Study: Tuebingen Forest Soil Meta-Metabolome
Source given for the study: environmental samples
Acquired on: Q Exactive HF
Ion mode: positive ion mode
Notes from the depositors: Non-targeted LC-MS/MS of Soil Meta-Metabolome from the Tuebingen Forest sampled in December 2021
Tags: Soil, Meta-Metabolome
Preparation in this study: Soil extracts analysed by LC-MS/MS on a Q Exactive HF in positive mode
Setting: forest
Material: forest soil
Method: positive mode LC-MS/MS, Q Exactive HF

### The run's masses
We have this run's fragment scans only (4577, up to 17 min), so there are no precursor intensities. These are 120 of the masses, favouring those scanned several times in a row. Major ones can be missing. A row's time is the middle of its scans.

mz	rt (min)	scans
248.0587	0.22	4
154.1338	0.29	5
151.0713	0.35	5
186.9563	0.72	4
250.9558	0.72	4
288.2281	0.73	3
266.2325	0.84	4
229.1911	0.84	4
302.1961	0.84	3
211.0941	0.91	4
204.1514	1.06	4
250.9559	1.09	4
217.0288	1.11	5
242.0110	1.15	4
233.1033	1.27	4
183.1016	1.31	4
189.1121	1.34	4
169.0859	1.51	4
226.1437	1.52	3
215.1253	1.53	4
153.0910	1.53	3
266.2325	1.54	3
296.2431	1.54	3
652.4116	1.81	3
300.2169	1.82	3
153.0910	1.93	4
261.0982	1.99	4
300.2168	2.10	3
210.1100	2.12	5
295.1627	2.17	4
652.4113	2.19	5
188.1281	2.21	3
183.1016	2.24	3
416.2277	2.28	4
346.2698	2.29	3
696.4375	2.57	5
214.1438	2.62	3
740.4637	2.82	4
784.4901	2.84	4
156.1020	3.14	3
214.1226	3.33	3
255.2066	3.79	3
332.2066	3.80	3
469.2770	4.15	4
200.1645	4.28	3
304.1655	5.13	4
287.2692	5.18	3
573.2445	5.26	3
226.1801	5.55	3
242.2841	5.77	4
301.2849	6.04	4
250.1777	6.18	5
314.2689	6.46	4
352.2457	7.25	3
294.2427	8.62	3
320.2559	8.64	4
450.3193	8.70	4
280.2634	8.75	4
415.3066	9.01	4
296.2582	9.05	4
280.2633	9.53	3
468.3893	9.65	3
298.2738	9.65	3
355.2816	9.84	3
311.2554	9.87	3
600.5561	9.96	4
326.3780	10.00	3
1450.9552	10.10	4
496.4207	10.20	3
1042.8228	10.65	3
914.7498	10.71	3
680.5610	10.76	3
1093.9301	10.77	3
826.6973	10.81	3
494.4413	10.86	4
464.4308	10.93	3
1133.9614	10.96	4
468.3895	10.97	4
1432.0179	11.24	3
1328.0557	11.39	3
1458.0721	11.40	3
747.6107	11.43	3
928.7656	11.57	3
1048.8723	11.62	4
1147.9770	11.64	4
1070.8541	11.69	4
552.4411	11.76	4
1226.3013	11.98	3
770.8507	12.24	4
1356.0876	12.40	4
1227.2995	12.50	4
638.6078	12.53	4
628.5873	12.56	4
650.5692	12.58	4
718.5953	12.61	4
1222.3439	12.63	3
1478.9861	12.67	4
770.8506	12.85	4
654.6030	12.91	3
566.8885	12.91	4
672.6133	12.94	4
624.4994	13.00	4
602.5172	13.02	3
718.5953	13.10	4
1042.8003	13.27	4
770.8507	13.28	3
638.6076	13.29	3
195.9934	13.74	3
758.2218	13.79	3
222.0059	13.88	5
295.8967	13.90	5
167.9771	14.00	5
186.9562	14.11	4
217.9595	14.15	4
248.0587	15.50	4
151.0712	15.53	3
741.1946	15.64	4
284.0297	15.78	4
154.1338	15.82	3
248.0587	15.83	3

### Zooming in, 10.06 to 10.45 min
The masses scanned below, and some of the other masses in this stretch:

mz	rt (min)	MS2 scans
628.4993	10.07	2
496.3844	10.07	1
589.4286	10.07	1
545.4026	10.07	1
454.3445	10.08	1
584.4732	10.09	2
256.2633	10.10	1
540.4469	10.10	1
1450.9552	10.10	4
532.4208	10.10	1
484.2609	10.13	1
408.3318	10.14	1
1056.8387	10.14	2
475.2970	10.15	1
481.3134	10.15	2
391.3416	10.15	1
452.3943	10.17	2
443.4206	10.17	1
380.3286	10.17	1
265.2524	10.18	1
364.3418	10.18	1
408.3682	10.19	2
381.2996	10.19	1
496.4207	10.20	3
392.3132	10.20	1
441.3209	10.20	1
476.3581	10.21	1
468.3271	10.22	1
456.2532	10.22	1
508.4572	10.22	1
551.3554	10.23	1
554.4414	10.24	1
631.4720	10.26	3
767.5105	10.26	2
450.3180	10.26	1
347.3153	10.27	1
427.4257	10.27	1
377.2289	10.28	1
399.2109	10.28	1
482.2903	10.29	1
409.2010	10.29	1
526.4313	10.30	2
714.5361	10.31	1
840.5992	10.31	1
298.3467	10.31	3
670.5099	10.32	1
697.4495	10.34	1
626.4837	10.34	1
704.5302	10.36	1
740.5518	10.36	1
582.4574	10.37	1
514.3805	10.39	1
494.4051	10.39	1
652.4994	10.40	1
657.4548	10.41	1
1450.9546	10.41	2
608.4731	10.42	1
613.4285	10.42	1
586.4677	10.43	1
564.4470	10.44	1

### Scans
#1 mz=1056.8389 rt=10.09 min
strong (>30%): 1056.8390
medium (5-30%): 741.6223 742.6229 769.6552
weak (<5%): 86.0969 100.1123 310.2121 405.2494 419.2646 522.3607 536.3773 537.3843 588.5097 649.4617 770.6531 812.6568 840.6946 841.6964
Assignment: Fragments with one fitting formula: 100.1123 C6H14N+, 86.0969 C5H12N+.

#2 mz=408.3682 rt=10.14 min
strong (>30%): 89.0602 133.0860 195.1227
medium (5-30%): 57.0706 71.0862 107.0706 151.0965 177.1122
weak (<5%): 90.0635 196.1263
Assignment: Tentatively 2-[2-[2-(2-tetradecoxyethoxy)ethoxy]ethoxy]ethanol, CCCCCCCCCCCCCCOCCOCCOCCOCCO or a related isomer (C22H46O5, [M+NH4]+). Confidence 0.64. Class: Organooxygen compounds.
Peaks: 57.0706: C4H9+ | 71.0862: C5H11+ | 107.0706: C4H11O3+ | 151.0965: C6H15O4+ | 195.1227: C8H19O5+

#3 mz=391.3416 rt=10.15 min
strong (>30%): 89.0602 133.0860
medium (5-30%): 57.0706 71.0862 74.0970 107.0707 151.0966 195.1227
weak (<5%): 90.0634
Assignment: Comes out with scan 2, and together they fit one molecule, C22H46O5, as [M+NH4]+ there and [M+H]+ here. Likely 2-[2-[2-(2-tetradecoxyethoxy)ethoxy]ethoxy]ethanol, CCCCCCCCCCCCCCOCCOCCOCCOCCO or a close isomer (C22H46O5, [M+H]+). Confidence 0.71.
Peaks: 57.0706: C4H9+ | 71.0862: C5H11+ | 107.0707: C4H11O3+ | 151.0966: C6H15O4+ | 195.1227: C8H19O5+ (loss of C14H28)

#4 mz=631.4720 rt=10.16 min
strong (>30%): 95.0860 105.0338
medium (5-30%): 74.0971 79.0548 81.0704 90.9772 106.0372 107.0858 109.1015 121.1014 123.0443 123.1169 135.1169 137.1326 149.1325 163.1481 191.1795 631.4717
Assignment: Fragments with one fitting formula: 149.1325 C11H17+, 137.1326 C10H17+, 135.1169 C10H15+, 123.1169 C9H15+, 123.0443 C7H7O2+, 121.1014 C9H13+, 109.1015 C8H13+, 107.0858 C8H11+, 95.0860 C7H11+, 81.0704 C6H9+, 79.0548 C6H7+, 74.0971 C4H12N+.

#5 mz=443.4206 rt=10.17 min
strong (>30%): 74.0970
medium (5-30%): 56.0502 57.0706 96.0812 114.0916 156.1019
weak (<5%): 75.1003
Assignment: Formula candidates: C26H55N2O3+ 0.63. The first would be C26H54N2O3 as [M+H]+. Assuming C26H55N2O3+: fragment formulas: 156.1019 C8H14NO2+, 114.0916 C6H12NO+, 96.0812 C6H10N+, 74.0970 C4H12N+, 57.0706 C4H9+, 56.0502 C3H6N+.

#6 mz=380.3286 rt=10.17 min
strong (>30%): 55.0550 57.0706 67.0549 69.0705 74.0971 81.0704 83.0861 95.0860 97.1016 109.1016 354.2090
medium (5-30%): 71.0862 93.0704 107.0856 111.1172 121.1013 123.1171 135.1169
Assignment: Fragments with one fitting formula: 135.1169 C10H15+, 123.1171 C9H15+, 121.1013 C9H13+, 111.1172 C8H15+, 109.1016 C8H13+, 107.0856 C8H11+, 97.1016 C7H13+, 95.0860 C7H11+, 93.0704 C7H9+, 83.0861 C6H11+, 81.0704 C6H9+, 74.0971 C4H12N+, 71.0862 C5H11+, 69.0705 C5H9+, 67.0549 C5H7+.

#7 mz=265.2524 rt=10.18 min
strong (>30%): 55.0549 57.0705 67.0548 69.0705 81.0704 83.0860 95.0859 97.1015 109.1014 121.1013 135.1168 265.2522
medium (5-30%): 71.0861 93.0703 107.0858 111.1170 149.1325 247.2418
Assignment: Ion formula C18H33O+; adduct and structure open. Confidence 1.00.
Peaks: 55.0549: C4H7+ | 57.0705: C4H9+ | 67.0548: C5H7+ (loss of C13H26O) | 69.0705: C5H9+ (loss of C13H24O) | 71.0861: C5H11+ (loss of C13H22O) | 81.0704: C6H9+ (loss of C12H24O) | 83.0860: C6H11+ (loss of C12H22O) | 93.0703: C7H9+ (loss of C11H24O) | 95.0859: C7H11+ (loss of C11H22O) | 97.1015: C7H13+ (loss of C11H20O) | 107.0858: C8H11+ (loss of C10H22O) | 109.1014: C8H13+ (loss of C10H20O) | 111.1170: C8H15+ (loss of C10H18O) | 121.1013: C9H13+ (loss of C9H20O) | 135.1168: C10H15+ (loss of C8H18O) | 149.1325: C11H17+ (loss of C7H16O) | 265.2522: C18H33O+ precursor

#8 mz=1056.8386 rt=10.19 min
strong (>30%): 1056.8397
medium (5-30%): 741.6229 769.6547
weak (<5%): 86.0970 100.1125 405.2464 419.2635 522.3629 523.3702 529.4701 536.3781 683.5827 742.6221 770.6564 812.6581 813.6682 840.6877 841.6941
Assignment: Fragments with one fitting formula: 100.1125 C6H14N+, 86.0970 C5H12N+.

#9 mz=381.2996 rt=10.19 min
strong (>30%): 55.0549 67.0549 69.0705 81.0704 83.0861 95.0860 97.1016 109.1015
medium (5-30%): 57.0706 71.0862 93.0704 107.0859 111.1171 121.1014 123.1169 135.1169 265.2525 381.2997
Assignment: Ion formula C23H41O4+; adduct and structure open. Confidence 1.00.
Peaks: 55.0549: C4H7+ | 57.0706: C4H9+ | 67.0549: C5H7+ | 69.0705: C5H9+ | 71.0862: C5H11+ | 81.0704: C6H9+ | 83.0861: C6H11+ | 93.0704: C7H9+ | 95.0860: C7H11+ | 97.1016: C7H13+ | 107.0859: C8H11+ | 109.1015: C8H13+ | 111.1171: C8H15+ | 121.1014: C9H13+ | 123.1169: C9H15+ | 135.1169: C10H15+ | 265.2525: C18H33O+ (loss of C5H8O3) | 381.2997: C23H41O4+ precursor

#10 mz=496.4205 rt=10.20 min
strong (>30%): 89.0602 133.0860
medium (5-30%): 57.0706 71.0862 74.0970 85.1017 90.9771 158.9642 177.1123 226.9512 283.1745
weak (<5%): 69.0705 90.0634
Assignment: Ion formula C26H58NO7+; adduct and structure open. Confidence 0.96.
Peaks: 57.0706: C4H9+ | 69.0705: C5H9+ | 71.0862: C5H11+ | 85.1017: C6H13+

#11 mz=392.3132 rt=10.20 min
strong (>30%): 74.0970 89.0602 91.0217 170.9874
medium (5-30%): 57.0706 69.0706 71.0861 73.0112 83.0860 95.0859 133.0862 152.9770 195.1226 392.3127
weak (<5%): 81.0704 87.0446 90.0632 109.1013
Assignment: Best ion formula, uncertain: C22H43NNaO3+. Another ion of the same compound would help confirm this. Some main peaks are unassigned, so the spectrum may be mixed.

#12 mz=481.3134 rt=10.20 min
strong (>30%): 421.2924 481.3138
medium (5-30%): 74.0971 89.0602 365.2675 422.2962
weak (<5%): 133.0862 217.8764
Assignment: Ion formula C25H46NaO7+; adduct and structure open.

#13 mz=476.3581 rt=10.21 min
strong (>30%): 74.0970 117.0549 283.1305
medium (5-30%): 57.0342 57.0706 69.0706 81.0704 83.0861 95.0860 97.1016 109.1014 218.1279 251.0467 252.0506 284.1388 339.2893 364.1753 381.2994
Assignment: Ion formula C25H50NO7+; adduct and structure open. Confidence 1.00.
Peaks: 57.0342: C3H5O+ | 57.0706: C4H9+ | 69.0706: C5H9+ | 81.0704: C6H9+ | 83.0861: C6H11+ | 95.0860: C7H11+ | 97.1016: C7H13+ | 109.1014: C8H13+ | 117.0549: C5H9O3+

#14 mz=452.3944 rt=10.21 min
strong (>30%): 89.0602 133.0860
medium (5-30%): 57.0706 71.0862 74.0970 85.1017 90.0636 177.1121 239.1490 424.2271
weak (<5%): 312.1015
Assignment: Tentatively CCCCCCCCCCCCCCOCCOCCOCCOCCOCCO or a related isomer (C24H50O6, [M+NH4]+). Confidence 0.53. Class: Organooxygen compounds.
Peaks: 57.0706: C4H9+ | 71.0862: C5H11+ | 85.1017: C6H13+ | 239.1490: C10H23O6+

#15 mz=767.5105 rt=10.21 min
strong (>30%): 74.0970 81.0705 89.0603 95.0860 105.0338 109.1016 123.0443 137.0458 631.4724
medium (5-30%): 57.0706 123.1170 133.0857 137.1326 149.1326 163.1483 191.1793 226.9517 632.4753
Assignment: Fragments with one fitting formula: 163.1483 C12H19+, 149.1326 C11H17+, 137.1326 C10H17+, 137.0458 C5H5N4O+, 123.1170 C9H15+, 123.0443 C7H7O2+, 109.1016 C8H13+, 95.0860 C7H11+, 89.0603 C4H9O2+, 81.0705 C6H9+, 74.0970 C4H12N+.

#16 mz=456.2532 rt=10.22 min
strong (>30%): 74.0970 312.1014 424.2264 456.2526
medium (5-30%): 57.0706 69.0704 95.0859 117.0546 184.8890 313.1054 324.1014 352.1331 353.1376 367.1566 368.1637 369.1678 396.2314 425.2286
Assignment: Fragments with one fitting formula: 117.0546 C5H9O3+, 95.0859 C7H11+, 74.0970 C4H12N+, 69.0704 C5H9+.

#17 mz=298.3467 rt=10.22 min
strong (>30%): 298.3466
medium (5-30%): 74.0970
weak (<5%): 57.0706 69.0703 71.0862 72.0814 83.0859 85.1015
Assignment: Ion formula C20H44N+; adduct and structure open. Confidence 1.00.
Peaks: 57.0706: C4H9+ | 69.0703: C5H9+ | 71.0862: C5H11+ | 72.0814: C4H10N+ | 74.0970: C4H12N+ | 83.0859: C6H11+ | 85.1015: C6H13+ | 298.3466: C20H44N+ precursor

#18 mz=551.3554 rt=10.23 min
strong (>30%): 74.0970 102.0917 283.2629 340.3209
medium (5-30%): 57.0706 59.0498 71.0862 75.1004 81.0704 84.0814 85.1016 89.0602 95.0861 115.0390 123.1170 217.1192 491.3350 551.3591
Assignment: Precursor loses C2H4O2 to 491.3350. Fragments with one fitting formula: 123.1170 C9H15+, 115.0390 C5H7O3+, 102.0917 C5H12NO+, 95.0861 C7H11+, 89.0602 C4H9O2+, 85.1016 C6H13+, 84.0814 C5H10N+, 81.0704 C6H9+, 74.0970 C4H12N+, 71.0862 C5H11+, 59.0498 C3H7O+.

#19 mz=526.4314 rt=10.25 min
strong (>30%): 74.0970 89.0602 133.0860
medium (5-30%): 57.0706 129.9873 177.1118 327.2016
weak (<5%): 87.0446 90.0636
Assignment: Best ion formula, uncertain: C27H60NO8+. Confidence 0.62.
Peaks: 57.0706: C4H9+ | 87.0446: C4H7O2+ | 327.2016: C14H31O8+ (loss of C13H29N)

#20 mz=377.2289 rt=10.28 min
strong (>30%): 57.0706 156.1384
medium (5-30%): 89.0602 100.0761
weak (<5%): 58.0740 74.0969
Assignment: Fragments with one fitting formula: 156.1384 C9H18NO+, 100.0761 C5H10NO+, 89.0602 C4H9O2+.

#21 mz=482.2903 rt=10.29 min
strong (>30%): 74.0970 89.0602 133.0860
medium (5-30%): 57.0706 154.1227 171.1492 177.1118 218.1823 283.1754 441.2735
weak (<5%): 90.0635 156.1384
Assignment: Fragments with one fitting formula: 133.0860 C6H13O3+, 89.0602 C4H9O2+, 74.0970 C4H12N+.

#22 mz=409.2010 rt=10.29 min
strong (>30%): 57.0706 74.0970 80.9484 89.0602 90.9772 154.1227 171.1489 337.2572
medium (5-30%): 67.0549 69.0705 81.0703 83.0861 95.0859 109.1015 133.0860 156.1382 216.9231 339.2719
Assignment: Fragments with one fitting formula: 154.1227 C9H16NO+, 133.0860 C6H13O3+, 109.1015 C8H13+, 95.0859 C7H11+, 89.0602 C4H9O2+, 83.0861 C6H11+, 81.0703 C6H9+, 74.0970 C4H12N+, 69.0705 C5H9+.

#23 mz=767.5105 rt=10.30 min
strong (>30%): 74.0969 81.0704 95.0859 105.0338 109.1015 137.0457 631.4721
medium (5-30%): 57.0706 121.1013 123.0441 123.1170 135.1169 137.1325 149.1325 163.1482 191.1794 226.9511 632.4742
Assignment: Fragments with one fitting formula: 163.1482 C12H19+, 149.1325 C11H17+, 137.1325 C10H17+, 135.1169 C10H15+, 123.1170 C9H15+, 123.0441 C7H7O2+, 121.1013 C9H13+, 109.1015 C8H13+, 95.0859 C7H11+, 81.0704 C6H9+, 74.0969 C4H12N+.

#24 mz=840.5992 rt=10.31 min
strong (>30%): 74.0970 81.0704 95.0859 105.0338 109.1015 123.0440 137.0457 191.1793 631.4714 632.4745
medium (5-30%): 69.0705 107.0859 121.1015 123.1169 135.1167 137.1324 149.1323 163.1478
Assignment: Fragments with one fitting formula: 123.1169 C9H15+, 123.0440 C7H7O2+, 121.1015 C9H13+, 109.1015 C8H13+, 107.0859 C8H11+, 95.0859 C7H11+, 81.0704 C6H9+, 74.0970 C4H12N+, 69.0705 C5H9+.

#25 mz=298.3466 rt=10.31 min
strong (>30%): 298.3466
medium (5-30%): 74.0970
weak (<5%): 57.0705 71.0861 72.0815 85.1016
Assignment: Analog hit: cetrimonium | CCCCCCCCCCCCCCCC[N+](C)(C)C | [M]+ | delta +14.0157 | +CH2. That gives C20H44N+. Probably one more CH2 (methylated form or homolog); the site is not known. Treat the relationship as a lead only.
Peaks: 57.0705: C4H9+ | 71.0861: C5H11+ | 72.0815: C4H10N+ | 74.0970: C4H12N+ | 85.1016: C6H13+ | 298.3466: C20H44N+ precursor

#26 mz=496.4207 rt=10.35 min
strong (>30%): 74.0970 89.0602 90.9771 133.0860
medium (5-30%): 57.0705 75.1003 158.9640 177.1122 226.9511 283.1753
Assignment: Ion formula C26H58NO7+; adduct and structure open. Confidence 0.96.
Peaks: 57.0705: C4H9+ | 283.1753: C12H27O7+

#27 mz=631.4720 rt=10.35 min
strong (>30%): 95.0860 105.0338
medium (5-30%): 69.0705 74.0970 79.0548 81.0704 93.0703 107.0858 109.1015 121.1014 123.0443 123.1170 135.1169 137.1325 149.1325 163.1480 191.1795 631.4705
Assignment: Fragments with one fitting formula: 149.1325 C11H17+, 137.1325 C10H17+, 135.1169 C10H15+, 123.1170 C9H15+, 123.0443 C7H7O2+, 121.1014 C9H13+, 109.1015 C8H13+, 107.0858 C8H11+, 95.0860 C7H11+, 93.0703 C7H9+, 81.0704 C6H9+, 79.0548 C6H7+, 74.0970 C4H12N+, 69.0705 C5H9+.

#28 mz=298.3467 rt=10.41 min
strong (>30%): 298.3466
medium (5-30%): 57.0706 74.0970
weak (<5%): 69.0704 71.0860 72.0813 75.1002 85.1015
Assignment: Ion formula C20H44N+; adduct and structure open. Confidence 1.00.
Peaks: 57.0706: C4H9+ | 69.0704: C5H9+ | 71.0860: C5H11+ | 72.0813: C4H10N+ | 74.0970: C4H12N+ | 85.1015: C6H13+ | 298.3466: C20H44N+ precursor

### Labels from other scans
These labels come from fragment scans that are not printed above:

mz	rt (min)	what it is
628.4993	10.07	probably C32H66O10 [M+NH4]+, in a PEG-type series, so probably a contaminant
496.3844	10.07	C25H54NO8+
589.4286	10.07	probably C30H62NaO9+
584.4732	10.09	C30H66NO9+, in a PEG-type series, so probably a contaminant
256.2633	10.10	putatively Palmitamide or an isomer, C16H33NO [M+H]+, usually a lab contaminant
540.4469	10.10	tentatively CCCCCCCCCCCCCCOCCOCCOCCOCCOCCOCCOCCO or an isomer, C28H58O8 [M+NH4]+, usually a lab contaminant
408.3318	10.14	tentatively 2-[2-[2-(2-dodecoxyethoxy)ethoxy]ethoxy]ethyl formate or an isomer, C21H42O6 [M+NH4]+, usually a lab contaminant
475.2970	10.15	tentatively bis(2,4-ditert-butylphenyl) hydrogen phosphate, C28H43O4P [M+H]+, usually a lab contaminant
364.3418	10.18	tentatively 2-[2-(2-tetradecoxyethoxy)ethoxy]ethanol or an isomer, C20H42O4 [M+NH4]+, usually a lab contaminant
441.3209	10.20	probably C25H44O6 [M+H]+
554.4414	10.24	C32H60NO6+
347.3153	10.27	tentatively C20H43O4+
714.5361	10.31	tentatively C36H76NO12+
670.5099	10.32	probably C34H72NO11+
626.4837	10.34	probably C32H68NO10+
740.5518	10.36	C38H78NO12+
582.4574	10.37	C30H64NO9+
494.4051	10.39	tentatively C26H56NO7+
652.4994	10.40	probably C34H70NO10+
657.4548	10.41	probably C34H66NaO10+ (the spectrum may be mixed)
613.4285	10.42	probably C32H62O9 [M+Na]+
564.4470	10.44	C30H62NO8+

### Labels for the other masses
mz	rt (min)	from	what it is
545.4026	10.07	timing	probably [M+Na]+ of the molecule that gives 540.4469 (tentatively CCCCCCCCCCCCCCOCCOCCOCCOCCOCCOCCOCCO or an isomer), usually a lab contaminant
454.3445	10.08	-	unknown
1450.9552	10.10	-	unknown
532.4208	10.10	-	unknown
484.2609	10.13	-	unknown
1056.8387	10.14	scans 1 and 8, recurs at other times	unknown (perhaps background, or a peak's tail)
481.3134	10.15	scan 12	probably C25H46NaO7+
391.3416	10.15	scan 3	likely 2-[2-[2-(2-tetradecoxyethoxy)ethoxy]ethoxy]ethanol or an isomer, C22H46O5 [M+H]+, usually a lab contaminant
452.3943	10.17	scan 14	tentatively CCCCCCCCCCCCCCOCCOCCOCCOCCOCCO or an isomer, C24H50O6 [M+NH4]+, usually a lab contaminant
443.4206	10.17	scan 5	unknown
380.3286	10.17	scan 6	unknown
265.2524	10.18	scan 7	C18H33O+
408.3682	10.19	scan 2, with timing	probably [M+NH4]+ of the molecule that gives 391.3416 (C22H46O5), usually a lab contaminant
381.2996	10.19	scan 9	C23H41O4+
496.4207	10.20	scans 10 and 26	C26H58NO7+, in a PEG-type series, so probably a contaminant
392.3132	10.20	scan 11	tentatively C22H43NNaO3+ (the spectrum may be mixed)
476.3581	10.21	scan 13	C25H50NO7+
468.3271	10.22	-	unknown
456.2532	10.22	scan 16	unknown
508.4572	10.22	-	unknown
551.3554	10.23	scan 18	unknown
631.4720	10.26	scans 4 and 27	unknown
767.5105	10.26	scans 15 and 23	unknown
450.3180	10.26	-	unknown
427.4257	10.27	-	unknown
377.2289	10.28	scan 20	unknown
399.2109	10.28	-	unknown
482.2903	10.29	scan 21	unknown
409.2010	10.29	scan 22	unknown
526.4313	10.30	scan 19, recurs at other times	tentatively C27H60NO8+ (perhaps background, or a peak's tail)
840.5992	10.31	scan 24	unknown
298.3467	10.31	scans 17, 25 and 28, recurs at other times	C20H44N+ (perhaps background, or a peak's tail)
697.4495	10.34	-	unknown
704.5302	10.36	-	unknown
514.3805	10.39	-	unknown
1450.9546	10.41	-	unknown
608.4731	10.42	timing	probably [M+NH4]+ of the molecule that gives 613.4285 (C32H62O9)
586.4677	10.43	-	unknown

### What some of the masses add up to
- At 10.10 min, 2 masses probably come from one molecule, tentatively CCCCCCCCCCCCCCOCCOCCOCCOCCOCCOCCOCCO or an isomer (C28H58O8), usually a lab contaminant: 540.4469 [M+NH4]+ and 545.4026 [M+Na]+.
- At 10.15 min, 2 masses probably come from one molecule, likely 2-[2-[2-(2-tetradecoxyethoxy)ethoxy]ethoxy]ethanol or an isomer (C22H46O5), usually a lab contaminant: 391.3416 [M+H]+ and 408.3682 [M+NH4]+.
- At 10.42 min, 2 masses probably come from one molecule, C32H62O9: 613.4285 [M+Na]+ and 608.4731 [M+NH4]+.